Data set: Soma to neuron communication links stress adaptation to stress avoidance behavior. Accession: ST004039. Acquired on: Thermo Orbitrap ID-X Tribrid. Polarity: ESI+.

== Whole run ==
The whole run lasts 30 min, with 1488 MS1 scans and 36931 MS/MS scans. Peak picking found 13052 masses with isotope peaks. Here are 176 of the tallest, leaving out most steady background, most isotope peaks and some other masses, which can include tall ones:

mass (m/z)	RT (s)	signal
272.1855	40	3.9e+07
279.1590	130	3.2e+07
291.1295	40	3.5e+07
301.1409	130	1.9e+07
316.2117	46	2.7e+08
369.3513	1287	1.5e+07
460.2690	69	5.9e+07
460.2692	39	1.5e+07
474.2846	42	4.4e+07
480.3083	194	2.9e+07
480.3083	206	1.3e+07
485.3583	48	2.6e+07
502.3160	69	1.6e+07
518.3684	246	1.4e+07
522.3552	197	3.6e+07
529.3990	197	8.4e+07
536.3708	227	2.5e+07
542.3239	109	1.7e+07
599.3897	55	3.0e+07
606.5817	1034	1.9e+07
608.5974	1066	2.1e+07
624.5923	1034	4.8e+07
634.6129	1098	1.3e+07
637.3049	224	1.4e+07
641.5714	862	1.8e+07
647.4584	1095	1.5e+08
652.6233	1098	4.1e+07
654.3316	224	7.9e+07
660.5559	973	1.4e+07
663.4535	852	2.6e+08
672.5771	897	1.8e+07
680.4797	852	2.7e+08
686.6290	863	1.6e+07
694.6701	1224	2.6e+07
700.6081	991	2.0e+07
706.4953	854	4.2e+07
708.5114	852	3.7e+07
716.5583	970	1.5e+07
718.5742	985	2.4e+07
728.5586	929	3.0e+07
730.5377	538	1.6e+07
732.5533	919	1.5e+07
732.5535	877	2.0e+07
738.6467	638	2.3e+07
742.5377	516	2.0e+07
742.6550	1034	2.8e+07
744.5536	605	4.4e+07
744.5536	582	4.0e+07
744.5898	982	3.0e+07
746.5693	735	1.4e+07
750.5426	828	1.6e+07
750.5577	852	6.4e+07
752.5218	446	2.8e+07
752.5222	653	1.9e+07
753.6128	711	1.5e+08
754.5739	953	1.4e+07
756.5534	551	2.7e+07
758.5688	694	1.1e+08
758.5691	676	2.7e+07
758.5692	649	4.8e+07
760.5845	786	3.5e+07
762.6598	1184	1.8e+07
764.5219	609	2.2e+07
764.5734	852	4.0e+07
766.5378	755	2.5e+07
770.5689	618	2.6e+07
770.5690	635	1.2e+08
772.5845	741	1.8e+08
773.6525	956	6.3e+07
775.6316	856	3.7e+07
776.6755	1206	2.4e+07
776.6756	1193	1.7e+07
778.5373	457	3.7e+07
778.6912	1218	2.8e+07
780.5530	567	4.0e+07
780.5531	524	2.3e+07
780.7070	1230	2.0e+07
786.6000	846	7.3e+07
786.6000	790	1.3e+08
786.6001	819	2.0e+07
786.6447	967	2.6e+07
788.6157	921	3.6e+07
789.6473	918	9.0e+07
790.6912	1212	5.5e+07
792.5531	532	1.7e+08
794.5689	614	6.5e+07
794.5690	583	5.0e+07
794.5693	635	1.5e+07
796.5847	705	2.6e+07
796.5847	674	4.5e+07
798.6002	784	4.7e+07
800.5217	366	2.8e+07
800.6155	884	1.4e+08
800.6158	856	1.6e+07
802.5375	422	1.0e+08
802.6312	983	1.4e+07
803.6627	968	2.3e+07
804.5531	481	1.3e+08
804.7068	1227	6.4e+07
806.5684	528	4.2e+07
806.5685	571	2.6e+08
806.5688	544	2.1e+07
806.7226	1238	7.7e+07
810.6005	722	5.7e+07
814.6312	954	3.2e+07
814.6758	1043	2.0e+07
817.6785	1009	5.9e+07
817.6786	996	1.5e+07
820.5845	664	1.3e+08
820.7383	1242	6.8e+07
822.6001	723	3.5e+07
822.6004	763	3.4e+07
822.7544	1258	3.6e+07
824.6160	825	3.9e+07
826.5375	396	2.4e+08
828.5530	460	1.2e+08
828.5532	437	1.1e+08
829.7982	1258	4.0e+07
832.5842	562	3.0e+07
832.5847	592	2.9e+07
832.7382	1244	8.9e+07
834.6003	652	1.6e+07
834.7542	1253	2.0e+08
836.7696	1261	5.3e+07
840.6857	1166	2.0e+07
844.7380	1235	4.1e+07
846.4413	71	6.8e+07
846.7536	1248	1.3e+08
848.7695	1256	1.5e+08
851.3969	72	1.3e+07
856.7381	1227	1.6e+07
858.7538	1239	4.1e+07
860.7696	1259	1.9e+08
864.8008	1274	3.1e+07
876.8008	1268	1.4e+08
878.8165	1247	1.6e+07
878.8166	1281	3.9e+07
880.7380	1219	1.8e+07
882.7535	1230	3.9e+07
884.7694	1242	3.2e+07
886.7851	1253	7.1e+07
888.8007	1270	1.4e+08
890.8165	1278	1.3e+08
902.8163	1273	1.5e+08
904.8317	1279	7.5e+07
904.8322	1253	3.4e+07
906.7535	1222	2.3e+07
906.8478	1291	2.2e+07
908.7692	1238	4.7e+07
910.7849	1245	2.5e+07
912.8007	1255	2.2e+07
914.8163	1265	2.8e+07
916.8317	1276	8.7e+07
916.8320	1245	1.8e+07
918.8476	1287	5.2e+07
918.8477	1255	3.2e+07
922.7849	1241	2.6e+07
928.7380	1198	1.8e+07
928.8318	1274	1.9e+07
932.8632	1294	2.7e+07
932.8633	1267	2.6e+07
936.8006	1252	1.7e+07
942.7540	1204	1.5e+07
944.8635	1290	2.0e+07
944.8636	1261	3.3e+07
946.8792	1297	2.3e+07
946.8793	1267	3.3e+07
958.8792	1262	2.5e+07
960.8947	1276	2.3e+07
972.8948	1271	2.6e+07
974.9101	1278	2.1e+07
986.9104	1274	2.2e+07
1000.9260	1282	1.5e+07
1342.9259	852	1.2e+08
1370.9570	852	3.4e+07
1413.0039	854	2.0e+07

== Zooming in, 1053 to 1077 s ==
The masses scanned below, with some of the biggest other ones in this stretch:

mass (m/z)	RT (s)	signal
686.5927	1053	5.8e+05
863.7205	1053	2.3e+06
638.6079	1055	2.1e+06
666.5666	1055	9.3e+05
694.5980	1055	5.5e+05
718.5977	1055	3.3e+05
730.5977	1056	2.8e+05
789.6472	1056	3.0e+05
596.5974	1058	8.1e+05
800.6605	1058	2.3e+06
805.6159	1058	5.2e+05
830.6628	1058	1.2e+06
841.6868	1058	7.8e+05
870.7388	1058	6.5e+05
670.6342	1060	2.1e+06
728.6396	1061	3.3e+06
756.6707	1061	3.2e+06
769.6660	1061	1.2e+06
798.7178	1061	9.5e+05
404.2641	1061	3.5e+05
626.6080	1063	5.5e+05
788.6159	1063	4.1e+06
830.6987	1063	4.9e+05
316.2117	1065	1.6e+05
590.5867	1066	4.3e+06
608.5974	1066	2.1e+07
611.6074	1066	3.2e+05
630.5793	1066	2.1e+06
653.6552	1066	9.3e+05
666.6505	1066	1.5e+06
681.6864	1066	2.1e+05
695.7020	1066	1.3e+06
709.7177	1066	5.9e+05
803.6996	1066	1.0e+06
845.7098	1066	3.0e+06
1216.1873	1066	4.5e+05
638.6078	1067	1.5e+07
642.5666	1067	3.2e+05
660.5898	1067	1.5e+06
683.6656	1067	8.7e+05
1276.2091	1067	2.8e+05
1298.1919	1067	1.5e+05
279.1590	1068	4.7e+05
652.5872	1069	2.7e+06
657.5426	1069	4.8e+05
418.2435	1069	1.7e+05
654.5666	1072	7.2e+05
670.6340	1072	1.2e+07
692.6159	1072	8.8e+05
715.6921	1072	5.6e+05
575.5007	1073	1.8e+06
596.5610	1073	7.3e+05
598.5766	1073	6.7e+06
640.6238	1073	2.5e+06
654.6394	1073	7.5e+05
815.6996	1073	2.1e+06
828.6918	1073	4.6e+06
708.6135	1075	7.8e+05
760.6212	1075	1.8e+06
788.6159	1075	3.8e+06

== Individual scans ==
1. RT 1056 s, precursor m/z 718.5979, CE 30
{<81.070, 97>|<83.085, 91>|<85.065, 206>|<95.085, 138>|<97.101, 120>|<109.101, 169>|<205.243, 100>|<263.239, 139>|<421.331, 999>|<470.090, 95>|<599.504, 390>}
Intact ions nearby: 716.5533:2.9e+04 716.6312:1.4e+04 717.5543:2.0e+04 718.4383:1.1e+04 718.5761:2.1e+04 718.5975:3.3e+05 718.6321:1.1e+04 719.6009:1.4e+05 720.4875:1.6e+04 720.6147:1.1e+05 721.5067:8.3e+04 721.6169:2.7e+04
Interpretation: Ion formula C44H80NO6+; adduct and structure open. Confidence 0.99.
Annotated peaks: m/z 81.070 C6H9+; m/z 83.085 C6H11+; m/z 85.065 C5H9O+; m/z 95.085 C7H11+; m/z 97.101 C7H13+; m/z 109.101 C8H13+; m/z 421.331 C26H45O4+; m/z 599.504 C42H65NO+•

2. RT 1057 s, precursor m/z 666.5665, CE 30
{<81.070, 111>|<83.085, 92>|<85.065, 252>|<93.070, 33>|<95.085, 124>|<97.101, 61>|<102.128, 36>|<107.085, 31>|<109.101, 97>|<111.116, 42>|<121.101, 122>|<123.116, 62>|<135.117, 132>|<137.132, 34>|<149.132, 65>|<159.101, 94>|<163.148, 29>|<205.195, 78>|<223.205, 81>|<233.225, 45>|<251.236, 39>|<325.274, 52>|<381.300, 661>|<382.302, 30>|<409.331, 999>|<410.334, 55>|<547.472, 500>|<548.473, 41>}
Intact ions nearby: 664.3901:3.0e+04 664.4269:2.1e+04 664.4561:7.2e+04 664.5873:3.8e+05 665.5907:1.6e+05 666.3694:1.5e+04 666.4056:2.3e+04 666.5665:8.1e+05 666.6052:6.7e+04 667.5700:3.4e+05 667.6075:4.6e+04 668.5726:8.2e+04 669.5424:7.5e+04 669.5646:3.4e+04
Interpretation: C40H76NO6+; most likely C40H72O6 as [M+NH4]+. No structure assigned. Confidence 0.97. Class: Glycerolipids.
Annotated peaks: m/z 81.070 C6H9+; m/z 83.085 C6H11+; m/z 85.065 C5H9O+; m/z 95.085 C7H11+; m/z 97.101 C7H13+; m/z 109.101 C8H13+; m/z 111.116 C8H15+; m/z 121.101 C9H13+; m/z 123.116 C9H15+; m/z 135.117 C10H15+; m/z 149.132 C11H17+; m/z 159.101 C8H15O3+; m/z 205.195 C15H25+; m/z 223.205 C15H27O+; m/z 233.225 C17H29+; m/z 381.300 C23H41O4+; m/z 409.331 C25H45O4+; m/z 547.472 C35H63O4+ (C5H13NO2 lost)

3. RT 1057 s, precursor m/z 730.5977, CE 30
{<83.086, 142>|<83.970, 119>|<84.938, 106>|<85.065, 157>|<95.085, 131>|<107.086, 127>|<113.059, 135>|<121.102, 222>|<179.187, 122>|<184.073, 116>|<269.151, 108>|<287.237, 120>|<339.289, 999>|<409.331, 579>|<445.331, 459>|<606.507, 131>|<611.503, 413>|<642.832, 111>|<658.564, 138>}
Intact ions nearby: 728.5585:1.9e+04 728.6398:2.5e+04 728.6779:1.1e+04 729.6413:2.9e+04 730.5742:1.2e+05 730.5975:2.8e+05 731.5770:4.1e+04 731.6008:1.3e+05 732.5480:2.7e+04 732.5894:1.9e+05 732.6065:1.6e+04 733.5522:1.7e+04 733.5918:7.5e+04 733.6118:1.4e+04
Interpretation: Best ion formula, uncertain: C45H80NO6+.
Annotated peaks: m/z 83.086 C6H11+; m/z 85.065 C5H9O+; m/z 95.085 C7H11+; m/z 107.086 C8H11+; m/z 113.059 C6H9O2+; m/z 121.102 C9H13+; m/z 287.237 C20H31O+; m/z 339.289 C21H39O3+; m/z 409.331 C25H45O4+; m/z 445.331 C28H45O4+; m/z 606.507 C37H68NO5+ (C8H12O lost); m/z 611.503 C40H67O4+ (C5H13NO2 lost)

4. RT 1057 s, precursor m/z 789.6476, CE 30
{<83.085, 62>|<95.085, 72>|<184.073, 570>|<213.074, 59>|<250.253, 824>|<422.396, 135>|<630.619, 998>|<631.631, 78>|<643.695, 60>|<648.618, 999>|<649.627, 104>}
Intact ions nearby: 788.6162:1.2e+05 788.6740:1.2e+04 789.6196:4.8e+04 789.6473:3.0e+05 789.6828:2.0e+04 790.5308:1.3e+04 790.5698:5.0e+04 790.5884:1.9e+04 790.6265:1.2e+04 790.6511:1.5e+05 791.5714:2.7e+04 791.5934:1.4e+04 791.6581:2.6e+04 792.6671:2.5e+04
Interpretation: Ion formula C44H90N2O7P+; adduct and structure open. This ion alone may not settle the call. Confidence 0.92.
Annotated peaks: m/z 83.085 C6H11+; m/z 95.085 C7H11+; m/z 184.073 C5H15NO4P+; m/z 250.253 C17H32N+

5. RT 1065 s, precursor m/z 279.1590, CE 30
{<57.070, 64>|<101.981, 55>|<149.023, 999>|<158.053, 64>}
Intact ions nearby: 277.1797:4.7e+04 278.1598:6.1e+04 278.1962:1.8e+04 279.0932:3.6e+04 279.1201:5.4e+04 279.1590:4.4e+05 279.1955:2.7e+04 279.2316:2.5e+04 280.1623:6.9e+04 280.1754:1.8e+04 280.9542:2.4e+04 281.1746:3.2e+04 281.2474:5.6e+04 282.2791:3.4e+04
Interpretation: C16H23O4+; most likely C16H22O4 as [M+H]+. No structure assigned. Confidence 0.73. Class: Benzene and substituted derivatives.
Annotated peaks: m/z 57.070 C4H9+; m/z 149.023 C8H5O3+ (C8H18O lost)
Structure candidates for C16H22O4 [M+H]+, most likely first: Dibutyl phthalate, CCCCOC(=O)c1ccccc1C(=O)OCCCC: 0.26; Diisobutyl phthalate, CC(C)COC(=O)c1ccccc1C(=O)OCC(C)C: 0.16; Octyl hydrogen phthalate, CCCCCCCCOC(=O)c1ccccc1C(=O)O: 0.03; other: 0.55

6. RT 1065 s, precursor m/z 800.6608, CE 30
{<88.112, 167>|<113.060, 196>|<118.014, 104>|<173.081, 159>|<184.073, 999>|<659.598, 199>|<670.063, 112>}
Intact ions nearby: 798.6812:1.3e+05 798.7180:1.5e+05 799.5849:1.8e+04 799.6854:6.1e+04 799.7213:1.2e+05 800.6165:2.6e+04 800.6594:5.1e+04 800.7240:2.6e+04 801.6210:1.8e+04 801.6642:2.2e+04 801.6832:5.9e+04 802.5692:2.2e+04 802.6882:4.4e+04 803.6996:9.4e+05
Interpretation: Small ions: 173.081 C9H9N4+, 88.112 C5H14N+. The spectrum may be mixed.

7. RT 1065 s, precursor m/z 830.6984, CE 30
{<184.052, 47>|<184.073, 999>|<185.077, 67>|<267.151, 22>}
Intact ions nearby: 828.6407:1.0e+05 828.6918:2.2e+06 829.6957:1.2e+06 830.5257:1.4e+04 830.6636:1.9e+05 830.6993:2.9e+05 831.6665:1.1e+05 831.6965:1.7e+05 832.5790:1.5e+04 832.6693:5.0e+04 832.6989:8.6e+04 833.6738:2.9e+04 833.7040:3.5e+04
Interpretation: [M+H]+ of PC O-40:1, C48H96NO7P (rule-based lipid annotation).
Annotated peaks: m/z 184.073 C5H15NO4P+

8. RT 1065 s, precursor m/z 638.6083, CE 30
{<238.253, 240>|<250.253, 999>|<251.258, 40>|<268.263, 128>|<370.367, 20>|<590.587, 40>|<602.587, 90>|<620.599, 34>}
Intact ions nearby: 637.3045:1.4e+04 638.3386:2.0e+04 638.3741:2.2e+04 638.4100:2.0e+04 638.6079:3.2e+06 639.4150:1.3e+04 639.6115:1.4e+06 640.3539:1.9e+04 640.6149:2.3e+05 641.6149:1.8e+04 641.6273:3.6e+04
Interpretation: Probably Cer 40:1;O3, C40H79NO4, as [M+H]+. Confidence 0.88.
Annotated peaks: m/z 238.253 C16H32N+; m/z 250.253 C17H32N+; m/z 268.263 C17H34NO+; m/z 602.587 C40H76NO2+ (2 H2O lost)

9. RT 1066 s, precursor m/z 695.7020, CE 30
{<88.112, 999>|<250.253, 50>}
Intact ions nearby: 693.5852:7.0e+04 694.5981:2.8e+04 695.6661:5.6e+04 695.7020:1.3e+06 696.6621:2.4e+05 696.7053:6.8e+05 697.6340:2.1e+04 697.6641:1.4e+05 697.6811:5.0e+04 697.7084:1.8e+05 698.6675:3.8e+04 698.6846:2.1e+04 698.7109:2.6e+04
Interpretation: Best formula C44H90N2O3 as [M+H]+; not identified further.
Annotated peaks: m/z 88.112 C5H14N+; m/z 250.253 C17H32N+

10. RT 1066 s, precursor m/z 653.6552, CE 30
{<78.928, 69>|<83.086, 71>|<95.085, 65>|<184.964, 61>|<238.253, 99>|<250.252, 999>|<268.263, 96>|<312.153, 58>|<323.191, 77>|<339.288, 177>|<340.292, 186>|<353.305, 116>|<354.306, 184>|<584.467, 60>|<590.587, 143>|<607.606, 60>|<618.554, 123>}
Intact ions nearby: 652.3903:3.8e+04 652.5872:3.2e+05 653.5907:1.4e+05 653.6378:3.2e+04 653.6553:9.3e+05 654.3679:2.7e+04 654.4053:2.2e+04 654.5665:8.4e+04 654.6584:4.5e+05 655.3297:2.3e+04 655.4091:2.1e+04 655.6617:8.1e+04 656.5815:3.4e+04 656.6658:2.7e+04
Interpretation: C41H85N2O3+; most likely C41H81NO3 as [M+NH4]+. No structure assigned. Confidence 0.93.
Annotated peaks: m/z 83.086 C6H11+; m/z 95.085 C7H11+; m/z 238.253 C16H32N+; m/z 250.252 C17H32N+; m/z 268.263 C17H34NO+; m/z 339.288 C21H39O3+; m/z 590.587 C39H76NO2+

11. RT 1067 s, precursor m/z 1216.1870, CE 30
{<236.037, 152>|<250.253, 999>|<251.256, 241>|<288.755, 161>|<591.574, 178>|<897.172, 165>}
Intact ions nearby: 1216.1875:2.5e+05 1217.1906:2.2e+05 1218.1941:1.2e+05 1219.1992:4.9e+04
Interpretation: Probably Cer 39:1;O2, C39H77NO3, as [2M+H]+. This ion alone may not settle the call. Confidence 0.76.
Annotated peaks: m/z 250.253 C17H32N+

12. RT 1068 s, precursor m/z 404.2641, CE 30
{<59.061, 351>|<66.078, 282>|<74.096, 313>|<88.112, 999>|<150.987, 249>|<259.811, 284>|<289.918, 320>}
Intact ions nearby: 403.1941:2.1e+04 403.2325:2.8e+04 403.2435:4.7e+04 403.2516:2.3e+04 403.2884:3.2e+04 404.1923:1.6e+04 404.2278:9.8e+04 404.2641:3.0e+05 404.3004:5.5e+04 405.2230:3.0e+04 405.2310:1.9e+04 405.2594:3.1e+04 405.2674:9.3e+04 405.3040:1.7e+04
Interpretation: Best ion formula, uncertain: C20H38NO7+. This ion alone may not settle the call. Confidence 0.58.
Annotated peaks: m/z 74.096 C4H12N+; m/z 88.112 C5H14N+

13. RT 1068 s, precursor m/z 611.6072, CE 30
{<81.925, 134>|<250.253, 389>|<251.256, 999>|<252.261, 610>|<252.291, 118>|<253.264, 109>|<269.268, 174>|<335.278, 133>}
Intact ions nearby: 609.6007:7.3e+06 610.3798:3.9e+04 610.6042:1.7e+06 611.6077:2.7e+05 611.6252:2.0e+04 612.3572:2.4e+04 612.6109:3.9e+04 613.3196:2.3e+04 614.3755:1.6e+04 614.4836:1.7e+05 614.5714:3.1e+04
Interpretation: Best ion formula, uncertain: C38H79N2O3+. Much of the strong signal is not assigned to this ion.

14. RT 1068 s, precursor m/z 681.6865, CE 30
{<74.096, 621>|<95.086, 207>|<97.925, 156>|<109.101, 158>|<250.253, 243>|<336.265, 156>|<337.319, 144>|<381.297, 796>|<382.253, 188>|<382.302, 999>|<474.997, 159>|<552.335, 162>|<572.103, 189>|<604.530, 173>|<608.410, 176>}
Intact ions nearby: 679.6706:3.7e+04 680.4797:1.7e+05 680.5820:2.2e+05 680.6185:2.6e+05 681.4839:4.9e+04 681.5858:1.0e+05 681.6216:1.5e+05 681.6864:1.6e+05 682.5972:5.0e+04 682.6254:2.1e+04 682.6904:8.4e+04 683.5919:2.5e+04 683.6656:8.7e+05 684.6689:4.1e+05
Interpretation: Small ions: 109.101 C8H13+, 95.086 C7H11+, 74.096 C4H12N+. The spectrum may be mixed.

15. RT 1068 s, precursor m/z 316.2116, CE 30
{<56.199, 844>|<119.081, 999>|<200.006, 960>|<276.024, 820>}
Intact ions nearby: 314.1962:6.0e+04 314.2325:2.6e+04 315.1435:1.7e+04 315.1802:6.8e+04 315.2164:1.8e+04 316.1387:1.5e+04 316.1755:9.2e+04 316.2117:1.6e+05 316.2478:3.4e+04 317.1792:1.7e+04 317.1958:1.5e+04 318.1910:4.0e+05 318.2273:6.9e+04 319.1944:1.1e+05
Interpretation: Best ion formula, uncertain: C16H30NO5+. A better scan would help confirm this. Much of the strong signal is not assigned to this ion.

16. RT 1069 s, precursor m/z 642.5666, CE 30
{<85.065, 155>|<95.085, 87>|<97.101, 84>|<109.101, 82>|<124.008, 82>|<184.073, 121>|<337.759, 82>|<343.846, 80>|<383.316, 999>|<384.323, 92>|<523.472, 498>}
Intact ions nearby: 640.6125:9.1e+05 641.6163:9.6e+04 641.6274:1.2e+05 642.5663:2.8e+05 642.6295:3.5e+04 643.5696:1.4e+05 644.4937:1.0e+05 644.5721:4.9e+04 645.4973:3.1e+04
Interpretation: Ion formula C38H76NO6+; adduct and structure open.

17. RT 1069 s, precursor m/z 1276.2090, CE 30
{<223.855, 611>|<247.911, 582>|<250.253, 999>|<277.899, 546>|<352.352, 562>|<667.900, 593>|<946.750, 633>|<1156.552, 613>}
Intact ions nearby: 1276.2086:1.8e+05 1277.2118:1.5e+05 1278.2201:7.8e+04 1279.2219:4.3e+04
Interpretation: Elutes with scan 8, and together they fit one molecule, C40H79NO4, as [M+H]+ there and [2M+H]+ here. The ion is then C80H159N2O8+.

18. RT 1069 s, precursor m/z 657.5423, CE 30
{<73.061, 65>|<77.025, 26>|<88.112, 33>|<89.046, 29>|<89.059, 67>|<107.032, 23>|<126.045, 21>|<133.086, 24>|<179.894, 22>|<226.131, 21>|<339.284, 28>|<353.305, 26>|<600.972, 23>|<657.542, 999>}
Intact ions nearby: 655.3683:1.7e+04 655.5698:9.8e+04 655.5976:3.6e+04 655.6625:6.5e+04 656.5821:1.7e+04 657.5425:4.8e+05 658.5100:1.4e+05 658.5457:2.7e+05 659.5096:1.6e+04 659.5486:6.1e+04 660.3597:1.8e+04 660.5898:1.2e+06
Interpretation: Ion formula C40H74NaO5+; adduct and structure open. This ion alone may not settle the call.

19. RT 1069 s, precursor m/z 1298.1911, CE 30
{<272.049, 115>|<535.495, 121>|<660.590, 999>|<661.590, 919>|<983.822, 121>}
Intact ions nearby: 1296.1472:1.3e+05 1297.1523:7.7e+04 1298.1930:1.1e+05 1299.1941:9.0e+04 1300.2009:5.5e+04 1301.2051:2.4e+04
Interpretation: Elutes with scan 8, and together they fit one molecule, C40H79NO4, as [M+H]+ there and [2M+Na]+ here. The ion is then C80H158N2NaO8+.

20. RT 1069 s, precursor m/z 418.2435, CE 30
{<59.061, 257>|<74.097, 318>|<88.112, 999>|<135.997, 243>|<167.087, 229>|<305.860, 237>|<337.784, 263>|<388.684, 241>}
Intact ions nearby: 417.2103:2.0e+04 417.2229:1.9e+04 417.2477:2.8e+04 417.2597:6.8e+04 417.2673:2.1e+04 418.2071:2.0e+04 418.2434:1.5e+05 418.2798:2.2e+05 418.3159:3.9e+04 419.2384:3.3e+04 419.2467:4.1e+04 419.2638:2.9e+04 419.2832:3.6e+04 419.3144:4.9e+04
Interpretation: Small ions: 88.112 C5H14N+, 74.097 C4H12N+, 59.061 C2H7N2+. The spectrum may be mixed.

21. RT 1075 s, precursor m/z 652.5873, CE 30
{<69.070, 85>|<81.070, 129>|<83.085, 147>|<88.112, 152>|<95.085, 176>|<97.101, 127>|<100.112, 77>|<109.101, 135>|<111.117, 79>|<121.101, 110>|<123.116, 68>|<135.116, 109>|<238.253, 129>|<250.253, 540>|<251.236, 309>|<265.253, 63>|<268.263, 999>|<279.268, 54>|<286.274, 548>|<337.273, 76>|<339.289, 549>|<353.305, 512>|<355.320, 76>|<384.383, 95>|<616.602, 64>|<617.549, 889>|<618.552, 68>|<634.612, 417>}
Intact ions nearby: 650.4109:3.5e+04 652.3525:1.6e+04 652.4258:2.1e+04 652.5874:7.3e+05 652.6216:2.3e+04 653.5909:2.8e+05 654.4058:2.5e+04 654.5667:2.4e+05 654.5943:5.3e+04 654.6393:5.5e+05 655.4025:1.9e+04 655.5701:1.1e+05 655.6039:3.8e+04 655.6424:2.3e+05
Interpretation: Ion formula C40H78NO5+; adduct and structure open. Confidence 1.00.
Annotated peaks: m/z 69.070 C5H9+; m/z 81.070 C6H9+; m/z 83.085 C6H11+; m/z 95.085 C7H11+; m/z 97.101 C7H13+; m/z 109.101 C8H13+; m/z 111.117 C8H15+; m/z 121.101 C9H13+; m/z 123.116 C9H15+; m/z 135.116 C10H15+; m/z 238.253 C16H32N+; m/z 250.253 C17H32N+; m/z 251.236 C17H31O+; m/z 265.253 C18H33O+; m/z 268.263 C17H34NO+; m/z 279.268 C19H35O+; m/z 286.274 C17H36NO2+; m/z 337.273 C21H37O3+; m/z 339.289 C21H39O3+; m/z 353.305 C22H41O3+; m/z 355.320 C22H43O3+; m/z 384.383 C24H50NO2+; m/z 617.549 C40H73O4+ (H2O + NH3 lost)

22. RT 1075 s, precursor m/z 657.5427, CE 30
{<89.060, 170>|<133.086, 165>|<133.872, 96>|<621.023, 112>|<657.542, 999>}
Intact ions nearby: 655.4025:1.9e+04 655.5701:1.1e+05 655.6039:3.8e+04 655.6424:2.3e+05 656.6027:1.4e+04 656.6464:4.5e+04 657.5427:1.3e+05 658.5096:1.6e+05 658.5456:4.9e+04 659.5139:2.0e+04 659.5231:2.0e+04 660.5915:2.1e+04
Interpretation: Best ion formula, uncertain: C40H74NaO5+.

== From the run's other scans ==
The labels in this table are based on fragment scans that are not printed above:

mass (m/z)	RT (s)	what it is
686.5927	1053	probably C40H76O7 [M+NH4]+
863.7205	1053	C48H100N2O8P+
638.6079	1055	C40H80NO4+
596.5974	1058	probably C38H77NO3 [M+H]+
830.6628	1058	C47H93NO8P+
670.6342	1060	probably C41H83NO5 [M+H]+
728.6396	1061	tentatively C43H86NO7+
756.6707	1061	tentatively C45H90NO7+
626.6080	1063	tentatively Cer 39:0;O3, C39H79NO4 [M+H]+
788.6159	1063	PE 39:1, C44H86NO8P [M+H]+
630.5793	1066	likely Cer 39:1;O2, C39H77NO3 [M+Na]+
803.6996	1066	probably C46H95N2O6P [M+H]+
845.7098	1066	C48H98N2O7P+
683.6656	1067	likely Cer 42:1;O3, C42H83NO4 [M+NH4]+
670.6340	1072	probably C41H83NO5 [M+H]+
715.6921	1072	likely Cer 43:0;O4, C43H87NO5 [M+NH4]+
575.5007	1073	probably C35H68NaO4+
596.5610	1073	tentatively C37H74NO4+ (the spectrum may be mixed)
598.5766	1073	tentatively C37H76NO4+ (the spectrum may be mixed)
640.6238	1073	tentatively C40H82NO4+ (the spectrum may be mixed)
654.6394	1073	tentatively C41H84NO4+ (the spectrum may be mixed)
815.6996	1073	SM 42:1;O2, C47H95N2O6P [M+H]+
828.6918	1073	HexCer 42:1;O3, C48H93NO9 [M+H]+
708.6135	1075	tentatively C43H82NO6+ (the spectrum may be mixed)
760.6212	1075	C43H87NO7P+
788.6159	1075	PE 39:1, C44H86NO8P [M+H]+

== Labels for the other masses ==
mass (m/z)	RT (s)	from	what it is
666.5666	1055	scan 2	probably C40H72O6 [M+NH4]+
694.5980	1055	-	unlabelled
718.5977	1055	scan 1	C44H80NO6+
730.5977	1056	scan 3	tentatively C45H80NO6+
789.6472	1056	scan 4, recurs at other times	probably C44H90N2O7P+ (perhaps background, or a peak's tail)
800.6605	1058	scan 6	unlabelled
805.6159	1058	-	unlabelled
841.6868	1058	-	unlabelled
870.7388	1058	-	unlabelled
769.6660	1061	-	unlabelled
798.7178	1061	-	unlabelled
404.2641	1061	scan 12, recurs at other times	tentatively C20H38NO7+ (perhaps background, or a peak's tail)
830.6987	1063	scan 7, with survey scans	probably an isotope peak of 828.6918, and not the ion that its scan alone suggests
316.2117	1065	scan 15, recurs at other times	tentatively C16H30NO5+ (the spectrum may be mixed) (perhaps background, or a peak's tail)
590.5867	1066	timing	probably [M+H-H2O]+ of the molecule that gives 1216.1873 (likely Cer 39:1;O2)
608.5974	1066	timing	probably [M+H]+ of the molecule that gives 630.5793 (likely Cer 39:1;O2)
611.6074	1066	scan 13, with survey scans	probably an isotope peak of 608.5974, and not the ion that its scan alone suggests
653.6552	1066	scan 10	probably C41H81NO3 [M+NH4]+
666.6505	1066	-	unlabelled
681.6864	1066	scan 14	unlabelled
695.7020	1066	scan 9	probably C44H90N2O3 [M+H]+
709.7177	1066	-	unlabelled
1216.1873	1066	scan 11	likely Cer 39:1;O2, C39H77NO3 [2M+H]+
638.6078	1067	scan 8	likely Cer 40:1;O3, C40H79NO4 [M+H]+
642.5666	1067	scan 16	probably C38H76NO6+
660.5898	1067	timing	probably [M+Na]+ of the molecule that gives 638.6078 (likely Cer 40:1;O3)
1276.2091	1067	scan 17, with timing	probably [2M+H]+ of the molecule that gives 638.6078 (likely Cer 40:1;O3)
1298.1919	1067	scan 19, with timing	probably [2M+Na]+ of the molecule that gives 638.6078 (likely Cer 40:1;O3)
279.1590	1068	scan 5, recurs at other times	probably C16H22O4 [M+H]+ (perhaps background, or a peak's tail)
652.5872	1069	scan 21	C40H78NO5+
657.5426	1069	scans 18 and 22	probably C40H74NaO5+
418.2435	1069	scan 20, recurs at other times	unlabelled (perhaps background, or a peak's tail)
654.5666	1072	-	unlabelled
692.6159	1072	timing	probably [M+Na]+ of the molecule that gives 670.6340 (C41H83NO5)

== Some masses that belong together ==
- At 1066 s, 2 masses probably come from one molecule, likely Cer 39:1;O2 (C39H77NO3): 630.5793 [M+Na]+ and 608.5974 [M+H]+.
- At 1066 s, 2 masses probably come from one molecule, likely Cer 39:1;O2 (C39H77NO3): 1216.1873 [2M+H]+ and 590.5867 [M+H-H2O]+.
- At 1067 s, 4 masses probably come from one molecule, likely Cer 40:1;O3 (C40H79NO4): 638.6078 [M+H]+, 660.5898 [M+Na]+, 1276.2091 [2M+H]+ and 1298.1919 [2M+Na]+.
- At 1072 s, 2 masses probably come from one molecule, C41H83NO5: 670.6340 [M+H]+ and 692.6159 [M+Na]+.